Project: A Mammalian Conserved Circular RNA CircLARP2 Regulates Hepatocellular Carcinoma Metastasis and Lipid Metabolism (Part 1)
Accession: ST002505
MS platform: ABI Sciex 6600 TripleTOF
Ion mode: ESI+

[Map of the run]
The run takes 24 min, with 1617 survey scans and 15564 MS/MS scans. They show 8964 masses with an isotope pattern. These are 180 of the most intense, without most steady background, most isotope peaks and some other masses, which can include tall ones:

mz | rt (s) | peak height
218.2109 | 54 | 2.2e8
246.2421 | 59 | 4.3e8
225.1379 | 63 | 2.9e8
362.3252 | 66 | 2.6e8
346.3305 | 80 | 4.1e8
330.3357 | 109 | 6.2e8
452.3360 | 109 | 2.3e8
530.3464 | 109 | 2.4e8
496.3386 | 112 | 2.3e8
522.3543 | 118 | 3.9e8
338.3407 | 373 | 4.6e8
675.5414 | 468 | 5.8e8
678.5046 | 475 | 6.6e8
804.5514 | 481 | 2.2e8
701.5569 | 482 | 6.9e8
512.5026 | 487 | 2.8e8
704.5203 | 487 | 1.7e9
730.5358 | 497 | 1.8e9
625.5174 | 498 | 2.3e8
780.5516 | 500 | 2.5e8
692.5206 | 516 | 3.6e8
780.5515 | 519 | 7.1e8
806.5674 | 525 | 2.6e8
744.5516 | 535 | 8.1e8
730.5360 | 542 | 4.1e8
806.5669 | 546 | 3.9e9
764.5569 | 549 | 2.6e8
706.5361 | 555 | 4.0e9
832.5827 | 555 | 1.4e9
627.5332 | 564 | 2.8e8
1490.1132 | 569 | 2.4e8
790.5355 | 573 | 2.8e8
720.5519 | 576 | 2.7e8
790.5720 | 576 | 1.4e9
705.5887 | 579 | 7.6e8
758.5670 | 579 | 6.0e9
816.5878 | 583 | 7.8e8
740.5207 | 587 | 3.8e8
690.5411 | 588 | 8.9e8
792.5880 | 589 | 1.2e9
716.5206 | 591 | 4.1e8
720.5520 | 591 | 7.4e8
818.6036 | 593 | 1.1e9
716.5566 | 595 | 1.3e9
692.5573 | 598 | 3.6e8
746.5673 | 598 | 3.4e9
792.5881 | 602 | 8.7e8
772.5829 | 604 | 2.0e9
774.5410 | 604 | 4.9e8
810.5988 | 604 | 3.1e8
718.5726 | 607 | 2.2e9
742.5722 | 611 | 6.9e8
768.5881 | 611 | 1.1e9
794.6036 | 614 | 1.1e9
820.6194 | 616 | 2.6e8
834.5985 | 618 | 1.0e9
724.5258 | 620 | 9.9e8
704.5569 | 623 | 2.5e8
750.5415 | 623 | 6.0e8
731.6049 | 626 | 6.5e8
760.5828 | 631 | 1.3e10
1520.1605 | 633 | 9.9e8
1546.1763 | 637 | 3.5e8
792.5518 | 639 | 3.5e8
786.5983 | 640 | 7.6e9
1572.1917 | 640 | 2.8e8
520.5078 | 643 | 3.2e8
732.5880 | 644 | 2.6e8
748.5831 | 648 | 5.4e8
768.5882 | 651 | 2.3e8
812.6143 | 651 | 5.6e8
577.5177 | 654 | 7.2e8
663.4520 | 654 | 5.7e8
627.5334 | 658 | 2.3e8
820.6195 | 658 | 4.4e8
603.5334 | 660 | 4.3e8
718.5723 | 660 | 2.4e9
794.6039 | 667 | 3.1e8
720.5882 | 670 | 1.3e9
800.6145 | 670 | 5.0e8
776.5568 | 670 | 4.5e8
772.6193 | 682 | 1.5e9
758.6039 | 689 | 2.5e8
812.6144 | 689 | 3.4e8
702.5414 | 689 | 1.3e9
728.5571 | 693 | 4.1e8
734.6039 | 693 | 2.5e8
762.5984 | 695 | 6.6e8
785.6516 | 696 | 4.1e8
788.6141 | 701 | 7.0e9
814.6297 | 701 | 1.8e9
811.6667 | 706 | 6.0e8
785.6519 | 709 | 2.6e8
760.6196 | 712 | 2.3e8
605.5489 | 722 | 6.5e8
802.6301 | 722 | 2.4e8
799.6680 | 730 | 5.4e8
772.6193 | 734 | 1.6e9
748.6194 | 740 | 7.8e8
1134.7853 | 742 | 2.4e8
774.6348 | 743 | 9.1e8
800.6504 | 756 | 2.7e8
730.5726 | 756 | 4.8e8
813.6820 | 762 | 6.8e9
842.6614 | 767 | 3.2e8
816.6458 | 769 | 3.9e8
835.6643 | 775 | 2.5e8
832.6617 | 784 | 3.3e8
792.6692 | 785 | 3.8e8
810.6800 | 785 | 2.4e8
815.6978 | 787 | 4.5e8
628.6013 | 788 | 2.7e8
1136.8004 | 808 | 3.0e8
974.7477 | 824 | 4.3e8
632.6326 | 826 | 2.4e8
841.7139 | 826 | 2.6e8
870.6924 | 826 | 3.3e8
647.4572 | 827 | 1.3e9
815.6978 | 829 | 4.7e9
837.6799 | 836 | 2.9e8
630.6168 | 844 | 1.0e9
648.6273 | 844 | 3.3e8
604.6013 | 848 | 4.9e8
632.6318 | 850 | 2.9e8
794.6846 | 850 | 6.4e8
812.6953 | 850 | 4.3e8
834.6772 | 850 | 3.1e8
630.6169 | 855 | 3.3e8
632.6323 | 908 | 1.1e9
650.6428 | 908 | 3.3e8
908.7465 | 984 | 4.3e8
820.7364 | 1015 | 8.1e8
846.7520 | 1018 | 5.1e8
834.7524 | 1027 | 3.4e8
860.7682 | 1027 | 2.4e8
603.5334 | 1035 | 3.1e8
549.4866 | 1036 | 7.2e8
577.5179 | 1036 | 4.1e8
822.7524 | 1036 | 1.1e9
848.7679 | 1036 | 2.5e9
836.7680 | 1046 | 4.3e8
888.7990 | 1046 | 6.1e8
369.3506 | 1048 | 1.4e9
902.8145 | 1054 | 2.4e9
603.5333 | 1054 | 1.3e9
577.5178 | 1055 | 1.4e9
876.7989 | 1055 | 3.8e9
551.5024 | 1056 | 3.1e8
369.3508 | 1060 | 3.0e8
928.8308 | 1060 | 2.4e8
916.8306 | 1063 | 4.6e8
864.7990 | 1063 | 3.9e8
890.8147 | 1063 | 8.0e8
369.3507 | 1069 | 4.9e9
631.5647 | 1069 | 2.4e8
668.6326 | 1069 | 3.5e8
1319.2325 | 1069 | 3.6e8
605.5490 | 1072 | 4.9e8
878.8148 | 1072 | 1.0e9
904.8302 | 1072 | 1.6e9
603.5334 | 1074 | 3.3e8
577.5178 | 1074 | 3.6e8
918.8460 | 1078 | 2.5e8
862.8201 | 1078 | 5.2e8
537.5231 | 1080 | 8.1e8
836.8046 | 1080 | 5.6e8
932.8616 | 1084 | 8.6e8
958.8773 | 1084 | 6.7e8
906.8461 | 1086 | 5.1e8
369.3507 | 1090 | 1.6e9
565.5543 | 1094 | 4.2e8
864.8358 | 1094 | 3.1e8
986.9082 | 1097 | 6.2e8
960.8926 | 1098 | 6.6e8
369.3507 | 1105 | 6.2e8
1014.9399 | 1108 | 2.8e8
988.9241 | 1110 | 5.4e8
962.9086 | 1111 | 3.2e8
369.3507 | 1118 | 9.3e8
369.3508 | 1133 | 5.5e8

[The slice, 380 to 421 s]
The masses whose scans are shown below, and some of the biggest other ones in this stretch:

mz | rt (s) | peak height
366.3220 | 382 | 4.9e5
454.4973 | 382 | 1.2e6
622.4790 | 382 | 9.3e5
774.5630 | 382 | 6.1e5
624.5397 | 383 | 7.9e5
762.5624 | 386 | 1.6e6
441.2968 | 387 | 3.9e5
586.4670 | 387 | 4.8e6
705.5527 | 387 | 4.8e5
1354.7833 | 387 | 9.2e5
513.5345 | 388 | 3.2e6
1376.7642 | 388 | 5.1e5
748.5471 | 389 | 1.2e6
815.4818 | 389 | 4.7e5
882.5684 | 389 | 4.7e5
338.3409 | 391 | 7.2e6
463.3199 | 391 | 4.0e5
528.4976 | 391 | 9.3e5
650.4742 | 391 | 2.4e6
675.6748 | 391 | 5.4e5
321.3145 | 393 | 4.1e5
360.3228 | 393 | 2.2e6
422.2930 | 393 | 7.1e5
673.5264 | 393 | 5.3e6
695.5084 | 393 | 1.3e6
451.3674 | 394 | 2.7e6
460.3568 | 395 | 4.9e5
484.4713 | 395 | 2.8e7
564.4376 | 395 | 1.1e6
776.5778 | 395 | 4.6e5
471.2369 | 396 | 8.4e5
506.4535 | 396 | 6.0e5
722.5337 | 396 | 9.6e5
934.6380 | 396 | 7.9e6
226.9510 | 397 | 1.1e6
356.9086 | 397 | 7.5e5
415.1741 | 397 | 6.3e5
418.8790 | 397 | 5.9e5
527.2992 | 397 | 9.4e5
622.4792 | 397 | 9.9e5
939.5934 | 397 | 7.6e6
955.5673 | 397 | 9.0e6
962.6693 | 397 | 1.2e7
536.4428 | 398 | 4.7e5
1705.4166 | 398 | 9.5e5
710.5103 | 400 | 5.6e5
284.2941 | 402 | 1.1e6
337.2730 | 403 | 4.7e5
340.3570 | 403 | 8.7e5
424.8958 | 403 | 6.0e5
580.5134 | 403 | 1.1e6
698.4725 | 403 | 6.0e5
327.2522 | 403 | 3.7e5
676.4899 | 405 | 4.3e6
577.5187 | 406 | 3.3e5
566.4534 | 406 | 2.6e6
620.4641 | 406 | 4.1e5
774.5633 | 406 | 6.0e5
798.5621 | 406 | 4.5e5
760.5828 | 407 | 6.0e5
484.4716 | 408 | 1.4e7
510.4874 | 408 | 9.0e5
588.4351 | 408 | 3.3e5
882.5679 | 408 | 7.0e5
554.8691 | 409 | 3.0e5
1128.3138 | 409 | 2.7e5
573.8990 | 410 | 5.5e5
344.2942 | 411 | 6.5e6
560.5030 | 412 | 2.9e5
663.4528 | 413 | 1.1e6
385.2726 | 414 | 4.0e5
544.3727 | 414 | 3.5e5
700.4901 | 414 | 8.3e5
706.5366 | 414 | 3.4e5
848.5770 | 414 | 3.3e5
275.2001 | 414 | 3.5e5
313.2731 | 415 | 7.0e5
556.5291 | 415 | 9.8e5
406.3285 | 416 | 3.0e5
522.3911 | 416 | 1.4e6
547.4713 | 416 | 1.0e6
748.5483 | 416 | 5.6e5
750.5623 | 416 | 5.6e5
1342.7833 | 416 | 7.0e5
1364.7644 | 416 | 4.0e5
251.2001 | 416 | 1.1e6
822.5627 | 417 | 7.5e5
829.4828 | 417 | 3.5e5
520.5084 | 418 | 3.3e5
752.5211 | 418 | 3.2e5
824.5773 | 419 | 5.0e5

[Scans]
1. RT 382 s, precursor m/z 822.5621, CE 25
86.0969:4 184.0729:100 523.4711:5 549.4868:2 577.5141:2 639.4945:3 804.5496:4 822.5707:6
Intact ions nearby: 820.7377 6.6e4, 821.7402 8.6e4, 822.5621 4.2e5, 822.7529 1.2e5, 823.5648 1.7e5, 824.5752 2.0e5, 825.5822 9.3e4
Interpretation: Likely the lipid PC 38:6;O (C46H80NO9P, [M+H]+). Estimated probability 0.88.
Peak formulas, by exact mass: 184.0729 C5H15NO4P+ | 523.4711 C33H63O4+ | 822.5707 C46H81NO9P+ (precursor)

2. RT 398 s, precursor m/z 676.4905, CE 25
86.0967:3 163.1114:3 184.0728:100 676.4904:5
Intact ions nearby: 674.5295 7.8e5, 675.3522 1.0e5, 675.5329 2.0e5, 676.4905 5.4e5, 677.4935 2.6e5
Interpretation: phosphatidylcholine; PC 28:1; C36H70NO8P; [M+H]+. Only the total of carbons and double bonds is known.
Peak formulas, by exact mass: 184.0728 C5H15NO4P+ | 676.4904 C36H71NO8P+ (precursor)

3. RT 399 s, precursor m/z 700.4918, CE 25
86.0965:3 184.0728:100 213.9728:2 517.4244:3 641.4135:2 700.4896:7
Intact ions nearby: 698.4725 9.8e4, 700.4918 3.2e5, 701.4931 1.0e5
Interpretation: PC 30:3, C38H70NO8P, [M+H]+; phosphatidylcholine by its class-specific fragments.
Peak formulas, by exact mass: 184.0728 C5H15NO4P+ | 700.4896 C38H71NO8P+ (precursor)

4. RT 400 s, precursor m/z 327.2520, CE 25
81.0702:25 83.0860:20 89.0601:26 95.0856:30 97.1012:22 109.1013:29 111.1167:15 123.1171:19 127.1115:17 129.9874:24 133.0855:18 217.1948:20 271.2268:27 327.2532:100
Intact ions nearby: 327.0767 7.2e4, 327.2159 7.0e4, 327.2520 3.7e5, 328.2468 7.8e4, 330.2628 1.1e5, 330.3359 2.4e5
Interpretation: The ion is C19H35O4+. Estimated probability 0.97.
Peak formulas, by exact mass: 81.0702 C6H9+ | 83.0860 C6H11+ | 95.0856 C7H11+ | 97.1012 C7H13+ | 109.1013 C8H13+ | 111.1167 C8H15+ | 123.1171 C9H15+ | 127.1115 C8H15O+ | 217.1948 C16H25+ | 271.2268 C16H31O3+ (loss of C3H4O) | 327.2532 C19H35O4+ (precursor)

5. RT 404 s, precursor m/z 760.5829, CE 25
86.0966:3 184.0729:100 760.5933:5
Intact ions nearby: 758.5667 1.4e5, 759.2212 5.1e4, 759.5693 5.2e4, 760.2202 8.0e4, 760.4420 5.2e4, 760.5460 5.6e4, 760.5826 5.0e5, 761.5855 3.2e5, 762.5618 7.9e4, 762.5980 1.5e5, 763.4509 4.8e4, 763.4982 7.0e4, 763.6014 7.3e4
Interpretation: Ion C42H83NO8P+, likely [M+H]+ of C42H82NO8P; structure open. Estimated probability 0.94.
Peak formulas, by exact mass: 184.0729 C5H15NO4P+ | 760.5933 C42H83NO8P+ (precursor)

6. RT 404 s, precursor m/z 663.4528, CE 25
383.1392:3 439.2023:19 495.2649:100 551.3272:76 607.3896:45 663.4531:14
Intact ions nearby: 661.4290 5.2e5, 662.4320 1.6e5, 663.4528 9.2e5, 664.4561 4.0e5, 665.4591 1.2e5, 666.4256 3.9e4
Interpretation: Putatively Tris(2,4-di-tert-butylphenyl)phosphate (C42H63O4P, [M+H]+): CC(C)(C)c1cc(C(C)(C)C)ccc1OP(=O)(Oc1ccc(C(C)(C)C)cc1C(C)(C)C)Oc1ccc(C(C)(C)C)cc1C(C)(C)C Stereochemistry is not determined. Belongs to Organic phosphoric acids and derivatives.
Peak formulas, by exact mass: 439.2023 C26H32O4P+ | 495.2649 C30H40O4P+ | 551.3272 C34H48O4P+ | 607.3896 C38H56O4P+ (loss of C4H8) | 663.4531 C42H64O4P+ (precursor)

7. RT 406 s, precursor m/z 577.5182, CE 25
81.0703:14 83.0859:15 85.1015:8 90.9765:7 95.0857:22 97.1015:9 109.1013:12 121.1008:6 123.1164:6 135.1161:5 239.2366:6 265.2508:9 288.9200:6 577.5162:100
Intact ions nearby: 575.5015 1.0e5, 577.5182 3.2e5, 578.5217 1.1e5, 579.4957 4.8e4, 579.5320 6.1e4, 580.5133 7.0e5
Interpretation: The ion is C37H69O4+. Estimated probability 1.00. Likely class: Glycerolipids.
Peak formulas, by exact mass: 81.0703 C6H9+ | 83.0859 C6H11+ | 85.1015 C6H13+ | 95.0857 C7H11+ | 97.1015 C7H13+ | 109.1013 C8H13+ | 121.1008 C9H13+ | 123.1164 C9H15+ | 135.1161 C10H15+ | 239.2366 C16H31O+ | 577.5162 C37H69O4+ (precursor)

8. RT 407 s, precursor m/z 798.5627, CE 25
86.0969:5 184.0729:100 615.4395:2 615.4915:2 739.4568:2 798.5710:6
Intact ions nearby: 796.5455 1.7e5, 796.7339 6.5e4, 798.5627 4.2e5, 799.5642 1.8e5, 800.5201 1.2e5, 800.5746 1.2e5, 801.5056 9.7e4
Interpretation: Lipid PC 36:4;O (C44H80NO9P, [M+H]+); chains and positions are not fixed. Estimated probability 0.98.
Peak formulas, by exact mass: 86.0969 C5H12N+ | 184.0729 C5H15NO4P+ | 798.5710 C44H81NO9P+ (precursor)

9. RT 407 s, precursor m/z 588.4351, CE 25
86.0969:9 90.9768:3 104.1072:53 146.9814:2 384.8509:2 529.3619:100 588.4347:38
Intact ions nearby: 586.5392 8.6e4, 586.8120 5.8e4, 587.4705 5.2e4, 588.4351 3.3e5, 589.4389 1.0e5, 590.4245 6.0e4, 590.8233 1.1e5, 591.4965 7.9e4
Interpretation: Likely the lipid LPC O-22:0 (C30H64NO6P, [M+Na]+). Estimated probability 0.80.
Peak formulas, by exact mass: 86.0969 C5H12N+ | 104.1072 C5H14NO+ | 529.3619 C27H55NaO6P+ (loss of C3H9N) | 588.4347 C30H64NNaO6P+ (precursor)

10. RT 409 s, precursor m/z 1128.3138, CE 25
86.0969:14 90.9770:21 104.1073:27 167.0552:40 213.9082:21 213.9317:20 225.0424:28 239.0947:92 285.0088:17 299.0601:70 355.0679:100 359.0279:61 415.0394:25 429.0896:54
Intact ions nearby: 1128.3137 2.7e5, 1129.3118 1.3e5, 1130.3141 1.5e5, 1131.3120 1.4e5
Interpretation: Likely siloxane background ion. Estimated probability 0.95.

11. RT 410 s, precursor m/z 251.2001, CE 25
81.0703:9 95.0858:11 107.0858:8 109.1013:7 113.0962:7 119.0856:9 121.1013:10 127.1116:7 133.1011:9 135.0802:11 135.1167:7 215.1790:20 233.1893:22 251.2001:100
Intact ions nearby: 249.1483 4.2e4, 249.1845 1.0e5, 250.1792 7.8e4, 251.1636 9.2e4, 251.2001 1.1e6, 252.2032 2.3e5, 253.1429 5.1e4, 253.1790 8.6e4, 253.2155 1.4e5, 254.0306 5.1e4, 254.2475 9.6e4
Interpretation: The ion is C16H27O2+. Estimated probability 1.00.
Peak formulas, by exact mass: 81.0703 C6H9+ | 95.0858 C7H11+ | 107.0858 C8H11+ | 109.1013 C8H13+ | 113.0962 C7H13O+ | 119.0856 C9H11+ | 121.1013 C9H13+ | 127.1116 C8H15O+ | 133.1011 C10H13+ | 135.0802 C9H11O+ | 135.1167 C10H15+ | 215.1790 C16H23+ (loss of 2 H2O) | 233.1893 C16H25O+ (loss of H2O) | 251.2001 C16H27O2+ (precursor)

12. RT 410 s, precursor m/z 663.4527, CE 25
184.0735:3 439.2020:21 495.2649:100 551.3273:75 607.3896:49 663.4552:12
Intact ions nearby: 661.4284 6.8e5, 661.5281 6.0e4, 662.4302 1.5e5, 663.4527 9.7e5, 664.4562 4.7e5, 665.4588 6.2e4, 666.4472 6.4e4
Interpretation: Tris(2,4-di-tert-butylphenyl)phosphate, C42H63O4P, [M+H]+, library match (level 2). SMILES CC(C)(C)c1ccc(OP(=O)(Oc2ccc(C(C)(C)C)cc2C(C)(C)C)Oc2ccc(C(C)(C)C)cc2C(C)(C)C)c(C(C)(C)C)c1.
Peak formulas, by exact mass: 495.2649 C30H40O4P+ | 551.3273 C34H48O4P+ | 607.3896 C38H56O4P+ (loss of C4H8) | 663.4552 C42H64O4P+ (precursor)

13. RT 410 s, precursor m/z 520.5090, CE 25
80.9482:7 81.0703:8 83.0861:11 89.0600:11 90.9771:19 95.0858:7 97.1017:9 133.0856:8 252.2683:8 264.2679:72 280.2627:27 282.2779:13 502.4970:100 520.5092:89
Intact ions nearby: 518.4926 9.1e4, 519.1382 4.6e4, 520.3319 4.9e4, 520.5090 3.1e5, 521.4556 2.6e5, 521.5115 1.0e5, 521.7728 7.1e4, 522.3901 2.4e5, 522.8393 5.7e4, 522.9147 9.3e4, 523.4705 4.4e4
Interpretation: Lipid: Cer 18:1;O2/16:0 (C34H67NO3, [M+H-H2O]+).
Peak formulas, by exact mass: 81.0703 C6H9+ | 83.0861 C6H11+ | 95.0858 C7H11+ | 97.1017 C7H13+ | 252.2683 C17H34N+ | 264.2679 C18H34N+ | 502.4970 C34H64NO+ (loss of H2O) | 520.5092 C34H66NO2+ (precursor)

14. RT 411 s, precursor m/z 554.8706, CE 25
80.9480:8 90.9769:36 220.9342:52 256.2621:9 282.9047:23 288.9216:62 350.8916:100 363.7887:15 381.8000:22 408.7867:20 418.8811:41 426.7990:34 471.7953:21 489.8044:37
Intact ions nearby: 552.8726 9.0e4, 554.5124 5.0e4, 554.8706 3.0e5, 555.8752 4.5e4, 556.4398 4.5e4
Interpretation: Likely inorganic or metal-containing ion. Estimated probability 0.80.

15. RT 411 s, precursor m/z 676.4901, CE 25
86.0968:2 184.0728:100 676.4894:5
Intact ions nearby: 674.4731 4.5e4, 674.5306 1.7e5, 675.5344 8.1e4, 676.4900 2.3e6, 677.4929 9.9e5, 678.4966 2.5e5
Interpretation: Lipid PC 28:1 (C36H70NO8P, [M+H]+); chains and positions are not fixed. Estimated probability 0.99.
Peak formulas, by exact mass: 184.0728 C5H15NO4P+ | 676.4894 C36H71NO8P+ (precursor)

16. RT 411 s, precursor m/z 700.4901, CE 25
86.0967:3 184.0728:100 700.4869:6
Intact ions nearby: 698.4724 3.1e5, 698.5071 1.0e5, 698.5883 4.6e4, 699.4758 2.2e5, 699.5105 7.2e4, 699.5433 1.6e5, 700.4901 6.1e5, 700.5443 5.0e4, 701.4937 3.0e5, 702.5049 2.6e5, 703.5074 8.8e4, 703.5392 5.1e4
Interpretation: Fragments are those of a phosphatidylcholine. Mass fits PC 30:3, C38H70NO8P, as [M+H]+. Only the total of carbons and double bonds is known.
Peak formulas, by exact mass: 184.0728 C5H15NO4P+ | 700.4869 C38H71NO8P+ (precursor)

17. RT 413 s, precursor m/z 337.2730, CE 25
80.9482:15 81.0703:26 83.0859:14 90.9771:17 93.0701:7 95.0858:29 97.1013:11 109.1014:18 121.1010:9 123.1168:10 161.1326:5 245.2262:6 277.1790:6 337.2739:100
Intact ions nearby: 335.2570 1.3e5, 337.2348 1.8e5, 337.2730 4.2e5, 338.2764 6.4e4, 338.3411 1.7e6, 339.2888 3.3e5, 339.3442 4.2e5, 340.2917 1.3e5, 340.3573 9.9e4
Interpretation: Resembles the [M+H]+ spectrum of FA 20:2 (m/z 309.2788); the precursor differs by +CO. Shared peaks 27, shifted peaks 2. Likely C21H36O3, observed as [M+H]+. Treat the relationship as a lead only.
Peak formulas, by exact mass: 81.0703 C6H9+ | 83.0859 C6H11+ | 93.0701 C7H9+ | 95.0858 C7H11+ | 97.1013 C7H13+ | 109.1014 C8H13+ | 121.1010 C9H13+ | 123.1168 C9H15+ | 161.1326 C12H17+ | 337.2739 C21H37O3+ (precursor)

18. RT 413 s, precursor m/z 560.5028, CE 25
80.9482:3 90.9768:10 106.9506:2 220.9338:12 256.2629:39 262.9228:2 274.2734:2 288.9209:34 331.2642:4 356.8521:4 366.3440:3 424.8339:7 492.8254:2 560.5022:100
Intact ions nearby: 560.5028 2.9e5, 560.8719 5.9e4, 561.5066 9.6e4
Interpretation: Best ion formula, uncertain: C36H66NO3+.

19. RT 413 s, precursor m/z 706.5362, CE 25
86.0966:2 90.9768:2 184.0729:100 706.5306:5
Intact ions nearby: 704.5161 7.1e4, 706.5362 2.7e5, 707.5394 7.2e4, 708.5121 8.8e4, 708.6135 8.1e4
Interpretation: Lipid: PC 30:0 (C38H76NO8P, [M+H]+). Only the total of carbons and double bonds is known.
Peak formulas, by exact mass: 184.0729 C5H15NO4P+ | 706.5306 C38H77NO8P+ (precursor)

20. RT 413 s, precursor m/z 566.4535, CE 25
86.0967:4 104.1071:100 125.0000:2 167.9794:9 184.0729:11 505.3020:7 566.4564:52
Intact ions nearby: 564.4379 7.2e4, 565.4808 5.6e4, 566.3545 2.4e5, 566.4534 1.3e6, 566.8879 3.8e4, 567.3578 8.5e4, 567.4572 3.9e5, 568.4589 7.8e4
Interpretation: Elutes with scan 9, and the two masses fit one molecule, C30H64NO6P, as [M+Na]+ there and [M+H]+ here. That would make the ion C30H65NO6P+.
Peak formulas, by exact mass: 104.1071 C5H14NO+ | 184.0729 C5H15NO4P+ | 566.4564 C30H65NO6P+ (precursor)

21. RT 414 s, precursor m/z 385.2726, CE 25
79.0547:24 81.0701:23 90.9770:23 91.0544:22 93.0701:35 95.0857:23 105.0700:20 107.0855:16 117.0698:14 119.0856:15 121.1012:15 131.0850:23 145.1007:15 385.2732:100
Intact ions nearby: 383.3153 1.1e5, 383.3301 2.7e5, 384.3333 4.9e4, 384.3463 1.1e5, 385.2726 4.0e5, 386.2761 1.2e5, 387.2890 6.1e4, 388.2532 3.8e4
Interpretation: The ion is C25H37O3+. Estimated probability 1.00.
Peak formulas, by exact mass: 79.0547 C6H7+ | 81.0701 C6H9+ | 91.0544 C7H7+ | 93.0701 C7H9+ | 95.0857 C7H11+ | 105.0700 C8H9+ | 107.0855 C8H11+ | 117.0698 C9H9+ | 119.0856 C9H11+ | 121.1012 C9H13+ | 131.0850 C10H11+ | 145.1007 C11H13+ | 385.2732 C25H37O3+ (precursor)

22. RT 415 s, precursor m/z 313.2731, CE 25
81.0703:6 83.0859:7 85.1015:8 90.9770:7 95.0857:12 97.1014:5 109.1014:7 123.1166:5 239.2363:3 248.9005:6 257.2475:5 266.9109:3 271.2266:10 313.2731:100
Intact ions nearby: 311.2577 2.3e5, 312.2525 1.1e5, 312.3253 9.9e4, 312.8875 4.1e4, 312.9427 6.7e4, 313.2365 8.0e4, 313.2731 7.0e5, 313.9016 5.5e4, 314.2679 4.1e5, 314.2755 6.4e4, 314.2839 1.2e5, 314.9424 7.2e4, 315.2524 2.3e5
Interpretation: The ion is C19H37O3+. May be an in-source fragment. Estimated probability 1.00.
Peak formulas, by exact mass: 81.0703 C6H9+ | 83.0859 C6H11+ | 85.1015 C6H13+ | 95.0857 C7H11+ | 97.1014 C7H13+ | 109.1014 C8H13+ | 123.1166 C9H15+ | 239.2363 C16H31O+ (loss of C3H6O2) | 257.2475 C16H33O2+ (loss of C3H4O) | 271.2266 C16H31O3+ (loss of C3H6) | 313.2731 C19H37O3+ (precursor)

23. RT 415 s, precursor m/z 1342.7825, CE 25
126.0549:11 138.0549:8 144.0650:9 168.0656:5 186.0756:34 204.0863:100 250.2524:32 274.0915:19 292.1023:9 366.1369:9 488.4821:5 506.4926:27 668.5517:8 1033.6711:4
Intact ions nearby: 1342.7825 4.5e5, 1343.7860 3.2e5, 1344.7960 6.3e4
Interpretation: Ion C64H116N3O26+, likely [M+H]+ of C64H115N3O26; structure open. Estimated probability 0.92. Likely class: Sphingolipids.
Peak formulas, by exact mass: 126.0549 C6H8NO2+ | 138.0549 C7H8NO2+ | 144.0650 C6H10NO3+ | 168.0656 C8H10NO3+ | 186.0756 C8H12NO4+ | 204.0863 C8H14NO5+ | 250.2524 C17H32N+ | 274.0915 C11H16NO7+ | 292.1023 C11H18NO8+ | 488.4821 C33H62NO+ | 506.4926 C33H64NO2+
Ranked candidates for C64H115N3O26 [M+H]+: CCCCCCCCCCCCC=CC(O)C(COC1OC(CO)C(OC2OC(CO)C(OC3OC(CO)C(O)C(O)C3NC(C)=O)C(OC3(C(=O)O)CC(O)C(NC(C)=O)C(C(O)C(O)CO)O3)C2O)C(O)C1O)NC(=O)CCCCCCCCCCCCCCC (in silico), p=0.08 | GM2 d18:1/15:0, CCCCCCCCCCCCCC=CC(O)C(COC1OC(CO)C(OC2OC(CO)C(OC3OC(CO)C(O)C(O)C3NC(C)=O)C(OC3(C(=O)O)CC(O)C(NC(C)=O)C(C(O)C(O)CO)O3)C2O)C(O)C1O)NC(=O)CCCCCCCCCCCCCC, p=0.04 | not listed, p=0.88

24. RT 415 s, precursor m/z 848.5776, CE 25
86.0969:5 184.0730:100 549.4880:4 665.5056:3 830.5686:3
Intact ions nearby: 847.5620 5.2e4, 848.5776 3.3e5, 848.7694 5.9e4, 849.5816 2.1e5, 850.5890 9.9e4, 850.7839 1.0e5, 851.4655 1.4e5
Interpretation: Ion C48H83NO9P+, likely [M+H]+ of C48H82NO9P; structure open. Estimated probability 0.92. Likely class: Glycerophospholipids.
Peak formulas, by exact mass: 86.0969 C5H12N+ | 184.0730 C5H15NO4P+

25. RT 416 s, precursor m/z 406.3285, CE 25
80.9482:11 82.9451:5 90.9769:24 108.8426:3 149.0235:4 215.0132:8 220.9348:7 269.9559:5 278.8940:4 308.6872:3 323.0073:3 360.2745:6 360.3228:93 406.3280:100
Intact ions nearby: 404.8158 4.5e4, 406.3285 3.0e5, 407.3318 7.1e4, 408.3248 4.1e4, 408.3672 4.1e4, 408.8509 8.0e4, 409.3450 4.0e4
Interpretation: The ion is C23H45NNaO3+. This ion alone may not settle the call. Estimated probability 0.93.
Peak formulas, by exact mass: 360.3228 C22H43NNaO+ (loss of CH2O2) | 406.3280 C23H45NNaO3+ (precursor)

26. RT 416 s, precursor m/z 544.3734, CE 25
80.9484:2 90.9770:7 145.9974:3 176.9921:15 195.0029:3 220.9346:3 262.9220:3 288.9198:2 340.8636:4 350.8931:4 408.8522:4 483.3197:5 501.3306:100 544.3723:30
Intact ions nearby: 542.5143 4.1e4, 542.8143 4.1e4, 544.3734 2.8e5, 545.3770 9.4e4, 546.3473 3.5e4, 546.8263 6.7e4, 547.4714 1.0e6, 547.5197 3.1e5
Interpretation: A weak lead: LPE O-22:1, C27H56NO6P, [M+Na]+. Estimated probability 0.62.
Peak formulas, by exact mass: 176.9921 C3H7NaO5P+ | 501.3306 C25H51NaO6P+ (loss of C2H5N) | 544.3723 C27H56NNaO6P+ (precursor)

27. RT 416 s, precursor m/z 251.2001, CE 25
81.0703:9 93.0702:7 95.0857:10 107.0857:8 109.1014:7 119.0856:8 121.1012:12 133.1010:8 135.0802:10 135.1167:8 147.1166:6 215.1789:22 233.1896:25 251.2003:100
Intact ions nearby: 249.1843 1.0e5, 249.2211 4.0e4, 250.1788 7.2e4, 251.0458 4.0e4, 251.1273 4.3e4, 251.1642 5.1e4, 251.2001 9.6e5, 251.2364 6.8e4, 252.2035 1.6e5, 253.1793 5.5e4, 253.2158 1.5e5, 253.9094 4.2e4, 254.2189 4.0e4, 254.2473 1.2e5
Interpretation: The ion is C16H27O2+. Estimated probability 1.00.
Peak formulas, by exact mass: 81.0703 C6H9+ | 93.0702 C7H9+ | 95.0857 C7H11+ | 107.0857 C8H11+ | 109.1014 C8H13+ | 119.0856 C9H11+ | 121.1012 C9H13+ | 133.1010 C10H13+ | 135.0802 C9H11O+ | 135.1167 C10H15+ | 147.1166 C11H15+ | 215.1789 C16H23+ (loss of 2 H2O) | 233.1896 C16H25O+ (loss of H2O) | 251.2003 C16H27O2+ (precursor)

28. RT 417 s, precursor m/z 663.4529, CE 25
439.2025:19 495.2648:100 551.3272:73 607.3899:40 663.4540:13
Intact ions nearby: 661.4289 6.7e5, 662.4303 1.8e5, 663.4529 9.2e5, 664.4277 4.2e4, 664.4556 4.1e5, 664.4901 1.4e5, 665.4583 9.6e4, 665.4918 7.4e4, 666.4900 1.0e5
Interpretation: C42H63O4P, seen as [M+H]+. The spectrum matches Tris(2,4-di-tert-butylphenyl)phosphate, c1cc(C(C)(C)C)cc(C(C)(C)C)c1OP(=O)(Oc1ccc(C(C)(C)C)cc1C(C)(C)C)Oc1ccc(C(C)(C)C)cc1C(C)(C)C (MSI level 2). Regioisomers cannot be ruled out by MS2.
Peak formulas, by exact mass: 439.2025 C26H32O4P+ | 495.2648 C30H40O4P+ | 551.3272 C34H48O4P+ | 607.3899 C38H56O4P+ (loss of C4H8) | 663.4540 C42H64O4P+ (precursor)

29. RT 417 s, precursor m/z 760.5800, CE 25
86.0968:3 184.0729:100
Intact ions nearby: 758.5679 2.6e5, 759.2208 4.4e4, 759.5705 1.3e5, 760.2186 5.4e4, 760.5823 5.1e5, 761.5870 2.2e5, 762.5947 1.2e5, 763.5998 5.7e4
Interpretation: Ion C42H83NO8P+, likely [M+H]+ of C42H82NO8P; structure open. Estimated probability 0.94. Likely class: Glycerophospholipids.
Peak formulas, by exact mass: 184.0729 C5H15NO4P+

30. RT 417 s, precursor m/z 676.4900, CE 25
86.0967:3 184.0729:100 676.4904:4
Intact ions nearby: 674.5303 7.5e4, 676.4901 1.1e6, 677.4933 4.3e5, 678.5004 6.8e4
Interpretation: Lipid PC 28:1 (C36H70NO8P, [M+H]+); chains and positions are not fixed. Estimated probability 0.99.
Peak formulas, by exact mass: 184.0729 C5H15NO4P+ | 676.4904 C36H71NO8P+ (precursor)

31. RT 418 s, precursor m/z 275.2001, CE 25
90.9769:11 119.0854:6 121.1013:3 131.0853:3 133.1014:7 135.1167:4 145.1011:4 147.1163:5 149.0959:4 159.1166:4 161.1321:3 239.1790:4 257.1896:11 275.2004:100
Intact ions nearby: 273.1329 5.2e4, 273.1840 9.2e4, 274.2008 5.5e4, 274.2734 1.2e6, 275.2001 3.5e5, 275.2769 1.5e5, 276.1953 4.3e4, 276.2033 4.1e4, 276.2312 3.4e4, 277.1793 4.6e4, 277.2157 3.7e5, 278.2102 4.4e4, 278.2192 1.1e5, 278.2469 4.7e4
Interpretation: The ion is C18H27O2+. Estimated probability 1.00.
Peak formulas, by exact mass: 119.0854 C9H11+ | 121.1013 C9H13+ | 131.0853 C10H11+ | 133.1014 C10H13+ | 135.1167 C10H15+ | 145.1011 C11H13+ | 147.1163 C11H15+ | 149.0959 C10H13O+ | 159.1166 C12H15+ | 161.1321 C12H17+ | 239.1790 C18H23+ (loss of 2 H2O) | 257.1896 C18H25O+ (loss of H2O) | 275.2004 C18H27O2+ (precursor)

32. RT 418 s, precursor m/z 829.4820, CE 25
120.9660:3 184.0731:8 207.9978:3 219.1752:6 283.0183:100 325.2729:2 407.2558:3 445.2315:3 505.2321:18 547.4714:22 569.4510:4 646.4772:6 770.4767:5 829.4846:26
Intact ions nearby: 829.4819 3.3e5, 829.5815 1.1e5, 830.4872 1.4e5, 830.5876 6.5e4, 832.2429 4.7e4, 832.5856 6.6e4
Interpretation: Lipid PI 32:2 (C41H75O13P, [M+Na]+); chains and positions are not fixed. Estimated probability 0.93.
Peak formulas, by exact mass: 219.1752 C15H23O+ | 283.0183 C6H13NaO9P+ | 829.4846 C41H75NaO13P+ (precursor)

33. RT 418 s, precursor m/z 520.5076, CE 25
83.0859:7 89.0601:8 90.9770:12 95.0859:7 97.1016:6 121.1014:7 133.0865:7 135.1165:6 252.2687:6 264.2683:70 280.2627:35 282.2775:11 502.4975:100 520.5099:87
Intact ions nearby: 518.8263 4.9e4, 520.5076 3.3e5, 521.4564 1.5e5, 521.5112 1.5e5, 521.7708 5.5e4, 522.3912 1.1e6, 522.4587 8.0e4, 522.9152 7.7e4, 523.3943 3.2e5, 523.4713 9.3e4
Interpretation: ceramide; Cer 18:1;O2/16:0; C34H67NO3; [M+H-H2O]+.
Peak formulas, by exact mass: 83.0859 C6H11+ | 95.0859 C7H11+ | 97.1016 C7H13+ | 121.1014 C9H13+ | 135.1165 C10H15+ | 252.2687 C17H34N+ | 264.2683 C18H34N+ | 502.4975 C34H64NO+ (loss of H2O) | 520.5099 C34H66NO2+ (precursor)

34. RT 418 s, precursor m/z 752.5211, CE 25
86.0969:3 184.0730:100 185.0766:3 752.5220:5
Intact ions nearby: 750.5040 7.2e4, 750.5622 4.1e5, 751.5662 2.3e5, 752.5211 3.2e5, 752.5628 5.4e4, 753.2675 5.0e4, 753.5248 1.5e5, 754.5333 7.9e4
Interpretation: Level 3: PC 34:5 | C42H74NO8P | [M+H]+.
Peak formulas, by exact mass: 184.0730 C5H15NO4P+ | 752.5220 C42H75NO8P+ (precursor)

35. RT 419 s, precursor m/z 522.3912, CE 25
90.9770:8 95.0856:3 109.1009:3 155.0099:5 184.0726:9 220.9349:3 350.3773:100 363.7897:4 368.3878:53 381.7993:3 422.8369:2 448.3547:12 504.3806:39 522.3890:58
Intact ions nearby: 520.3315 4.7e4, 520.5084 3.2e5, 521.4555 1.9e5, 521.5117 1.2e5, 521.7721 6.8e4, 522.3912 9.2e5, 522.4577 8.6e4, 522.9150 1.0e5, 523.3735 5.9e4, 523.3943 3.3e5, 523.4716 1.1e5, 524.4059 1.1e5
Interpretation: Appears at about the same time as scan 26, and together they fit one molecule, C27H56NO6P, as [M+Na]+ there and [M+H]+ here. The ion is then C27H57NO6P+.
Peak formulas, by exact mass: 95.0856 C7H11+ | 155.0099 C3H8O5P+ | 350.3773 C24H48N+ | 368.3878 C24H50NO+ | 448.3547 C24H51NO4P+ (loss of C3H6O2) | 504.3806 C27H55NO5P+ (loss of H2O) | 522.3890 C27H57NO6P+ (precursor)

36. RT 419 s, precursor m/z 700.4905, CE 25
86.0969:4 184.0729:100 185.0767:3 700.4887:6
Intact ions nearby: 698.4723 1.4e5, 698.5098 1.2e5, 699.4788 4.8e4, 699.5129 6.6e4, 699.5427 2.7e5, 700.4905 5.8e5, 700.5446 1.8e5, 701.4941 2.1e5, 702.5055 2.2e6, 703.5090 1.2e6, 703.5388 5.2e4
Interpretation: Ion C38H71NO8P+, likely [M+H]+ of C38H70NO8P; structure open. Estimated probability 1.00. Likely class: Glycerophospholipids.
Peak formulas, by exact mass: 184.0729 C5H15NO4P+ | 700.4887 C38H71NO8P+ (precursor)

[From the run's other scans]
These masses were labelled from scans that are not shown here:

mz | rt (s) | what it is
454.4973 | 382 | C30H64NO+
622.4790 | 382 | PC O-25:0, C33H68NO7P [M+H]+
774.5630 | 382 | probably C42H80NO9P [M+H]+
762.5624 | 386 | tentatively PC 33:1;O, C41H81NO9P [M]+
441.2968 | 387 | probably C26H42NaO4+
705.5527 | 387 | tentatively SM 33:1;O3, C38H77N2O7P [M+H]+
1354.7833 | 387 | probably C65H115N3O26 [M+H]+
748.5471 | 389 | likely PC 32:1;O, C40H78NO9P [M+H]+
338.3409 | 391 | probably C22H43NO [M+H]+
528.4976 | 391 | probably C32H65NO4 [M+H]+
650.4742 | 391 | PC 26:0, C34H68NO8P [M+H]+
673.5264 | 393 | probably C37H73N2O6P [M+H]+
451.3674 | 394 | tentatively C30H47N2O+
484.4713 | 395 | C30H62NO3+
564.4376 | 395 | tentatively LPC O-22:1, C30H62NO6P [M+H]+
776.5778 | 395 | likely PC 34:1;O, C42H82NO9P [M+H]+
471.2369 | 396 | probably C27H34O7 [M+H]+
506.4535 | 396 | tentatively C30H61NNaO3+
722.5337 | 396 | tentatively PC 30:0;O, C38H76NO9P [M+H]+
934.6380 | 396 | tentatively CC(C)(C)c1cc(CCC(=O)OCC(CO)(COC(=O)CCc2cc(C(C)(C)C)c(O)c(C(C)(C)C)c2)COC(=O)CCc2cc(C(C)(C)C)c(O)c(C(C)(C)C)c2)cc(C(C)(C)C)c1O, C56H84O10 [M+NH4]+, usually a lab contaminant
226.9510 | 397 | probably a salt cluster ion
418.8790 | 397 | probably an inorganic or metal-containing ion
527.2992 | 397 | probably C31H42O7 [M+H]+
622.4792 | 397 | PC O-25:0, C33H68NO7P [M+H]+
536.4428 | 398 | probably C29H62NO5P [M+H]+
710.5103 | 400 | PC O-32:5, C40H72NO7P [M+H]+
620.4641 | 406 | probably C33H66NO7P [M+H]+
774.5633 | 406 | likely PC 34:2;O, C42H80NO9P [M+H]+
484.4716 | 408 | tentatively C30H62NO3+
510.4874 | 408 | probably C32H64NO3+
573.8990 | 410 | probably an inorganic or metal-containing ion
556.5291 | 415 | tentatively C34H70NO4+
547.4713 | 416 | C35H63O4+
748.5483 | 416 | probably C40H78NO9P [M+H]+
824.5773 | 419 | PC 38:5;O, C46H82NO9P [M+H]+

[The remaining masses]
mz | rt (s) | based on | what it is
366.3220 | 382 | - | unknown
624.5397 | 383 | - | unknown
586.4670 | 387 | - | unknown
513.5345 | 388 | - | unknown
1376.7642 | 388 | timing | probably [M+Na]+ of the molecule that gives 1354.7833 (C65H115N3O26)
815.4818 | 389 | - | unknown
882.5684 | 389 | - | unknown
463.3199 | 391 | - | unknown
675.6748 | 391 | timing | probably [2M+H]+ of the molecule that gives 338.3409 (C22H43NO)
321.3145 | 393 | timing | probably [M+H-NH3]+ of the molecule that gives 338.3409 (C22H43NO)
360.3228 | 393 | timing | probably [M+Na]+ of the molecule that gives 338.3409 (C22H43NO)
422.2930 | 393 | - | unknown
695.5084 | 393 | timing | probably [M+Na]+ of the molecule that gives 673.5264 (C37H73N2O6P)
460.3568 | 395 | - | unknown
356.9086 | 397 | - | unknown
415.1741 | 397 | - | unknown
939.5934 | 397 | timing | probably [M+Na]+ of the molecule that gives 934.6380 (C56H84O10), usually a lab contaminant
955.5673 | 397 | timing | probably [M+K]+ of the molecule that gives 934.6380 (C56H84O10), usually a lab contaminant
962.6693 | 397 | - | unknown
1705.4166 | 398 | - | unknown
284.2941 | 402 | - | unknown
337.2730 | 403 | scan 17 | probably C21H36O3 [M+H]+
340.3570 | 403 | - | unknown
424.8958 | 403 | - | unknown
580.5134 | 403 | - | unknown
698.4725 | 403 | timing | probably [M+Na]+ of the molecule that gives 676.4899 (PC 28:1)
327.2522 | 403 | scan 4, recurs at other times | C19H35O4+ (perhaps background, or a peak's tail)
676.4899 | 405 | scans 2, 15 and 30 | PC 28:1, C36H70NO8P [M+H]+
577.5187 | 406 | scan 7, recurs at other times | C37H69O4+ (perhaps background, or a peak's tail)
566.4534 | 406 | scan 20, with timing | probably [M+H]+ of the molecule that gives 588.4351 (likely LPC O-22:0)
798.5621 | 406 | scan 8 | PC 36:4;O, C44H80NO9P [M+H]+
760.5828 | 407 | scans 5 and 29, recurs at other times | probably C42H82NO8P [M+H]+ (perhaps background, or a peak's tail)
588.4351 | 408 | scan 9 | likely LPC O-22:0, C30H64NO6P [M+Na]+
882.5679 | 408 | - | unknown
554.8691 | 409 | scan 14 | probably an inorganic or metal-containing ion
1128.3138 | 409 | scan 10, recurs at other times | probably a siloxane background ion (perhaps background, or a peak's tail)
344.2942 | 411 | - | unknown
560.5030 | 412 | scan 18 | tentatively C36H66NO3+
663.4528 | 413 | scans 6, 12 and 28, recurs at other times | putatively Tris(2,4-di-tert-butylphenyl)phosphate, C42H63O4P [M+H]+, usually a lab contaminant (perhaps background, or a peak's tail)
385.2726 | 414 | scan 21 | C25H37O3+
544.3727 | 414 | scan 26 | tentatively LPE O-22:1, C27H56NO6P [M+Na]+
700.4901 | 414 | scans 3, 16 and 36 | PC 30:3, C38H70NO8P [M+H]+
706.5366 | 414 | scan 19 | PC 30:0, C38H76NO8P [M+H]+
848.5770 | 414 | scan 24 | probably C48H82NO9P [M+H]+
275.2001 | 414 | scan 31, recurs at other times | C18H27O2+ (perhaps background, or a peak's tail)
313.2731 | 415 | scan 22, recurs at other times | C19H37O3+ (perhaps background, or a peak's tail)
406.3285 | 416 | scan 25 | probably C23H45NNaO3+
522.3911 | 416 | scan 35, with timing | probably [M+H]+ of the molecule that gives 544.3727 (tentatively LPE O-22:1)
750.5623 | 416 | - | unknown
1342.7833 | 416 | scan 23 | probably C64H115N3O26 [M+H]+
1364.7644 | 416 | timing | probably [M+Na]+ of the molecule that gives 1342.7833 (C64H115N3O26)
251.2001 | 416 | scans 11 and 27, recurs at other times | C16H27O2+ (perhaps background, or a peak's tail)
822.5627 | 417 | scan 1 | likely PC 38:6;O, C46H80NO9P [M+H]+
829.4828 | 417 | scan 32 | PI 32:2, C41H75O13P [M+Na]+
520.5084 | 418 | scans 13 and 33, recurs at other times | Cer 18:1;O2/16:0, C34H67NO3 [M+H-H2O]+ (perhaps background, or a peak's tail)
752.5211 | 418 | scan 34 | PC 34:5, C42H74NO8P [M+H]+

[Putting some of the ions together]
- At 387 s, 2 masses probably come from one molecule, C65H115N3O26: 1354.7833 [M+H]+ and 1376.7642 [M+Na]+.
- At 391 s, 4 masses probably come from one molecule, C22H43NO: 338.3409 [M+H]+, 360.3228 [M+Na]+, 675.6748 [2M+H]+ and 321.3145 [M+H-NH3]+.
- At 393 s, 2 masses probably come from one molecule, C37H73N2O6P: 673.5264 [M+H]+ and 695.5084 [M+Na]+.
- At 396 s, 3 masses probably come from one molecule, tentatively CC(C)(C)c1cc(CCC(=O)OCC(CO)(COC(=O)CCc2cc(C(C)(C)C)c(O)c(C(C)(C)C)c2)COC(=O)CCc2cc(C(C)(C)C)c(O)c(C(C)(C)C)c2)cc(C(C)(C)C)c1O (C56H84O10), usually a lab contaminant: 934.6380 [M+NH4]+, 939.5934 [M+Na]+ and 955.5673 [M+K]+.
- At 405 s, 2 masses probably come from one molecule, PC 28:1 (C36H70NO8P): 676.4899 [M+H]+ and 698.4725 [M+Na]+.
- At 408 s, 2 masses probably come from one molecule, likely LPC O-22:0 (C30H64NO6P): 588.4351 [M+Na]+ and 566.4534 [M+H]+.
- At 414 s, 2 masses probably come from one molecule, tentatively LPE O-22:1 (C27H56NO6P): 544.3727 [M+Na]+ and 522.3911 [M+H]+.
- At 416 s, 2 masses probably come from one molecule, C64H115N3O26: 1342.7833 [M+H]+ and 1364.7644 [M+Na]+.